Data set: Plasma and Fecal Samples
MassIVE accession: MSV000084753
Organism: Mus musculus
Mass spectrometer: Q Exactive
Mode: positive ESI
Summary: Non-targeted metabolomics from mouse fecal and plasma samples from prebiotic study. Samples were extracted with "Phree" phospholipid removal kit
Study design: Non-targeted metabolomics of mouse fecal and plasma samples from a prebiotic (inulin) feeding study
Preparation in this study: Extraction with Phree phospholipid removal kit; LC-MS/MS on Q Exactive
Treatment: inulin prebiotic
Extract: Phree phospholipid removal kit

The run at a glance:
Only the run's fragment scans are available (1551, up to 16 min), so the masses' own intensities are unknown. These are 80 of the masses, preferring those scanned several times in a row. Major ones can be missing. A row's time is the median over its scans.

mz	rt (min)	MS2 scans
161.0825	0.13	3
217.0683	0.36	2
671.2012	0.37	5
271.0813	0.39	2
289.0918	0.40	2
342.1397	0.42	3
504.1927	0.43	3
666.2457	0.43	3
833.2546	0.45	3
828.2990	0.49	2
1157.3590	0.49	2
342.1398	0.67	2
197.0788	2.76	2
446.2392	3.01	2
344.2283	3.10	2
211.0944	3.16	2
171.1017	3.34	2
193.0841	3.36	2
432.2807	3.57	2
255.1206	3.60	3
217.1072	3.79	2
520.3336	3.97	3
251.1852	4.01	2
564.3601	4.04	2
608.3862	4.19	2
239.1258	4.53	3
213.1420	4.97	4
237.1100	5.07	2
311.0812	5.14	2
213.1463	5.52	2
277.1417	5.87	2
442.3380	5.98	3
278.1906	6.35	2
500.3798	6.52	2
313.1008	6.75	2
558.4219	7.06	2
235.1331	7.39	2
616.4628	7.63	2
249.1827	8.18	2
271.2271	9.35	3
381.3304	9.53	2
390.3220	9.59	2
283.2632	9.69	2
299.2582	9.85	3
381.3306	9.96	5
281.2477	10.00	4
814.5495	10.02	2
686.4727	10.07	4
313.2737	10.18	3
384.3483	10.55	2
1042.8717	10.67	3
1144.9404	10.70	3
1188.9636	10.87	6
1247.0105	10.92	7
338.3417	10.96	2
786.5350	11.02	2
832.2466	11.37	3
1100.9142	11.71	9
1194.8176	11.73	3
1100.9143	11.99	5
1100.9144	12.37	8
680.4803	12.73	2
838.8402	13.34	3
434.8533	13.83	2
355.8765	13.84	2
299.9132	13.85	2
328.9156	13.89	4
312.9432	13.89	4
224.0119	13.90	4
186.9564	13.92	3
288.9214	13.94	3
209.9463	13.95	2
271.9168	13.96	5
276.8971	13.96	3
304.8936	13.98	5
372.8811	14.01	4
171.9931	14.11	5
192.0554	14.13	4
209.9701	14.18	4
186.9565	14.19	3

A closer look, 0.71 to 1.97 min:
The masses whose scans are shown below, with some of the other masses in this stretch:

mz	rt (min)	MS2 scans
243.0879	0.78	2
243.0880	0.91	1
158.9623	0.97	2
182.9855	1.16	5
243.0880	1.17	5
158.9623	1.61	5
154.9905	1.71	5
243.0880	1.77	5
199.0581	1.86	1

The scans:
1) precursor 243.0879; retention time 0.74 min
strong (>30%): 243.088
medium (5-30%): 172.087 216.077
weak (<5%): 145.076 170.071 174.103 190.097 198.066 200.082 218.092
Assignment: Putatively lumichrome (C12H10N4O2, [M+H]+): Cc1cc2nc3[nH]c(=O)[nH]c(=O)c3nc2cc1C. Belongs to Organoheterocyclic compounds > Pteridines and derivatives.
Assigned peaks: 172.087 = C10H10N3+ loss of C2HNO2 | 198.066 = C11H8N3O+ loss of CH3NO | 200.082 = C11H10N3O+ loss of HNCO | 216.077 = C11H10N3O2+ loss of HCN | 243.088 = precursor

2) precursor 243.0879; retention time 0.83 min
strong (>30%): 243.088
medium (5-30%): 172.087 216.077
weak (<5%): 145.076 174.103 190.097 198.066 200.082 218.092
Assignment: [M+H]+, C12H10N4O2, n1c2cc(C)c(C)cc2nc2c(=O)[nH]c(=O)[nH]c12, lumichrome [level 2] Isomers are not excluded. Class: Organoheterocyclic compounds / Pteridines and derivatives.
Assigned peaks: 172.087 = C10H10N3+ loss of C2HNO2 | 198.066 = C11H8N3O+ loss of CH3NO | 200.082 = C11H10N3O+ loss of HNCO | 216.077 = C11H10N3O2+ loss of HCN | 243.088 = precursor

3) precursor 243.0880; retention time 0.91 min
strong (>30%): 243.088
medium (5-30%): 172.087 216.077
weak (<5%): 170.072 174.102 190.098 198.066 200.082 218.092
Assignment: Level 2: lumichrome | C12H10N4O2 | [M+H]+ | Cc1cc2nc3[nH]c(=O)[nH]c(=O)c3nc2cc1C. Compound class: Pteridines and derivatives.
Assigned peaks: 172.087 = C10H10N3+ loss of C2HNO2 | 198.066 = C11H8N3O+ loss of CH3NO | 200.082 = C11H10N3O+ loss of HNCO | 216.077 = C11H10N3O2+ loss of HCN | 243.088 = precursor

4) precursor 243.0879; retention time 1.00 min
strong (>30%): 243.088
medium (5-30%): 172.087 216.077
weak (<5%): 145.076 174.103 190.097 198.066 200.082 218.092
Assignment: Putatively lumichrome (C12H10N4O2, [M+H]+): Cc1cc2nc3[nH]c(=O)[nH]c(=O)c3nc2cc1C. (Organoheterocyclic compounds > Pteridines and derivatives).
Assigned peaks: 172.087 = C10H10N3+ loss of C2HNO2 | 198.066 = C11H8N3O+ loss of CH3NO | 200.082 = C11H10N3O+ loss of HNCO | 216.077 = C11H10N3O2+ loss of HCN | 243.088 = precursor

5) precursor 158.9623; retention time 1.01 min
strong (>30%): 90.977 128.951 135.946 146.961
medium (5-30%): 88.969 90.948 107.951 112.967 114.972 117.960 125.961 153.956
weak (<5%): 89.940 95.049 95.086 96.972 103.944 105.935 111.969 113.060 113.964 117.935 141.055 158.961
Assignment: Likely salt cluster ion. Confidence 0.80.

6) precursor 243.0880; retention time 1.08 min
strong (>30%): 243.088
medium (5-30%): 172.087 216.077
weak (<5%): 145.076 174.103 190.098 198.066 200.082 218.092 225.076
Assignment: lumichrome, C12H10N4O2, [M+H]+, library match (level 2). SMILES Cc1cc2nc3[nH]c(=O)[nH]c(=O)c3nc2cc1C. (Pteridines and derivatives).
Assigned peaks: 172.087 = C10H10N3+ loss of C2HNO2 | 198.066 = C11H8N3O+ loss of CH3NO | 200.082 = C11H10N3O+ loss of HNCO | 216.077 = C11H10N3O2+ loss of HCN | 243.088 = precursor

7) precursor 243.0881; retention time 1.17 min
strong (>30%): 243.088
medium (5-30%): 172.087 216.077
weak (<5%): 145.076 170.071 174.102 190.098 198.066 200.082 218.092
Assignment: Level 2: lumichrome | C12H10N4O2 | [M+H]+ | Cc1cc2nc3[nH]c(=O)[nH]c(=O)c3nc2cc1C. Class: Organoheterocyclic compounds / Pteridines and derivatives.
Assigned peaks: 172.087 = C10H10N3+ loss of C2HNO2 | 198.066 = C11H8N3O+ loss of CH3NO | 200.082 = C11H10N3O+ loss of HNCO | 216.077 = C11H10N3O2+ loss of HCN | 243.088 = precursor

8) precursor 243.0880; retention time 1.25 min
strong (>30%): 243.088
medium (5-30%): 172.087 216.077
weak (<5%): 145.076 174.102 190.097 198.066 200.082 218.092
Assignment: [M+H]+ of lumichrome (C12H10N4O2); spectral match. Cc1cc2nc3[nH]c(=O)[nH]c(=O)c3nc2cc1C. Belongs to Pteridines and derivatives.
Assigned peaks: 172.087 = C10H10N3+ loss of C2HNO2 | 198.066 = C11H8N3O+ loss of CH3NO | 200.082 = C11H10N3O+ loss of HNCO | 216.077 = C11H10N3O2+ loss of HCN | 243.088 = precursor

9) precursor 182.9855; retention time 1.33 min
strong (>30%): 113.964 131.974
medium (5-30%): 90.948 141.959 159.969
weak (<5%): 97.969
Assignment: Likely inorganic or metal-containing ion. Confidence 0.80.

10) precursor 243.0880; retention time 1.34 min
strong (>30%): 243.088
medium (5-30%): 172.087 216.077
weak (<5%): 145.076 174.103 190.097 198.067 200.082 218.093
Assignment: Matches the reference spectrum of lumichrome. Formula C12H10N4O2, ion [M+H]+, structure Cc1cc2nc3[nH]c(=O)[nH]c(=O)c3nc2cc1C. Compound class: Organoheterocyclic compounds / Pteridines and derivatives.
Assigned peaks: 172.087 = C10H10N3+ loss of C2HNO2 | 198.067 = C11H8N3O+ loss of CH3NO | 200.082 = C11H10N3O+ loss of HNCO | 216.077 = C11H10N3O2+ loss of HCN | 243.088 = precursor

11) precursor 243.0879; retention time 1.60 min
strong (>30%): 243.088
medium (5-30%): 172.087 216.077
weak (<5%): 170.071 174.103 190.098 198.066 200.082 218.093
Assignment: Putatively lumichrome (C12H10N4O2, [M+H]+): Cc1cc2nc3[nH]c(=O)[nH]c(=O)c3nc2cc1C Regioisomers cannot be ruled out by MS2. Class: Organoheterocyclic compounds > Pteridines and derivatives.
Assigned peaks: 172.087 = C10H10N3+ loss of C2HNO2 | 198.066 = C11H8N3O+ loss of CH3NO | 200.082 = C11H10N3O+ loss of HNCO | 216.077 = C11H10N3O2+ loss of HCN | 243.088 = precursor

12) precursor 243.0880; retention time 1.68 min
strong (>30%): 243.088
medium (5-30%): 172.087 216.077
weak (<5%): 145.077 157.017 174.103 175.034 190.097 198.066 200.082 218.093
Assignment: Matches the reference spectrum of lumichrome. Formula C12H10N4O2, ion [M+H]+, structure Cc1cc2nc3[nH]c(=O)[nH]c(=O)c3nc2cc1C. (Organoheterocyclic compounds > Pteridines and derivatives).
Assigned peaks: 172.087 = C10H10N3+ loss of C2HNO2 | 198.066 = C11H8N3O+ loss of CH3NO | 200.082 = C11H10N3O+ loss of HNCO | 216.077 = C11H10N3O2+ loss of HCN | 243.088 = precursor

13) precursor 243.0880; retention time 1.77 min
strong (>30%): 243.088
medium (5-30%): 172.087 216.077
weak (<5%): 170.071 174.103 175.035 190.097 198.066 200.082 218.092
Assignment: Level 2: lumichrome | C12H10N4O2 | [M+H]+ | Cc1cc2nc3[nH]c(=O)[nH]c(=O)c3nc2cc1C. Compound class: Organoheterocyclic compounds / Pteridines and derivatives.
Assigned peaks: 172.087 = C10H10N3+ loss of C2HNO2 | 198.066 = C11H8N3O+ loss of CH3NO | 200.082 = C11H10N3O+ loss of HNCO | 216.077 = C11H10N3O2+ loss of HCN | 243.088 = precursor

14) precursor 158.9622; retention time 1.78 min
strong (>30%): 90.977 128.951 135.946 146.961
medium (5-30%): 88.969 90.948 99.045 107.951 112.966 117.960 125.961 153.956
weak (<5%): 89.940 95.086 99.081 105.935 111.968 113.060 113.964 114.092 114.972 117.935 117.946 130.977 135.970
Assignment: Likely salt cluster ion. Confidence 0.80.

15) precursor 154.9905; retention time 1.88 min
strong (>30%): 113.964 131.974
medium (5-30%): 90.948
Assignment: Likely inorganic or metal-containing ion. Confidence 0.80.

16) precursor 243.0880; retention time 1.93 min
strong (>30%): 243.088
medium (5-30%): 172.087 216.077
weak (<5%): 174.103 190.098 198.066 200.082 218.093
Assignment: [M+H]+, C12H10N4O2, Cc1cc2nc3c(=O)[nH]c(=O)[nH]c3nc2cc1C, lumichrome [level 2]. Belongs to Pteridines and derivatives.
Assigned peaks: 172.087 = C10H10N3+ loss of C2HNO2 | 198.066 = C11H8N3O+ loss of CH3NO | 200.082 = C11H10N3O+ loss of HNCO | 216.077 = C11H10N3O2+ loss of HCN | 243.088 = precursor

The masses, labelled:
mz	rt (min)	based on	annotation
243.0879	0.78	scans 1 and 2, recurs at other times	putatively lumichrome, C12H10N4O2 [M+H]+ (perhaps background, or a peak's tail)
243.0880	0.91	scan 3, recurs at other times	putatively lumichrome, C12H10N4O2 [M+H]+ (perhaps background, or a peak's tail)
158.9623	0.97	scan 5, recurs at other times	probably a salt cluster ion (perhaps background, or a peak's tail)
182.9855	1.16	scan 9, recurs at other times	probably an inorganic or metal-containing ion (perhaps background, or a peak's tail)
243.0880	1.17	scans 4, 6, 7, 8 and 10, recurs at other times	putatively lumichrome, C12H10N4O2 [M+H]+ (perhaps background, or a peak's tail)
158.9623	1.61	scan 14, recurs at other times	probably a salt cluster ion (perhaps background, or a peak's tail)
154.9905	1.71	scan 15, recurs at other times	probably an inorganic or metal-containing ion (perhaps background, or a peak's tail)
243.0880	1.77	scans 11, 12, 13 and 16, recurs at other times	putatively lumichrome, C12H10N4O2 [M+H]+ (perhaps background, or a peak's tail)
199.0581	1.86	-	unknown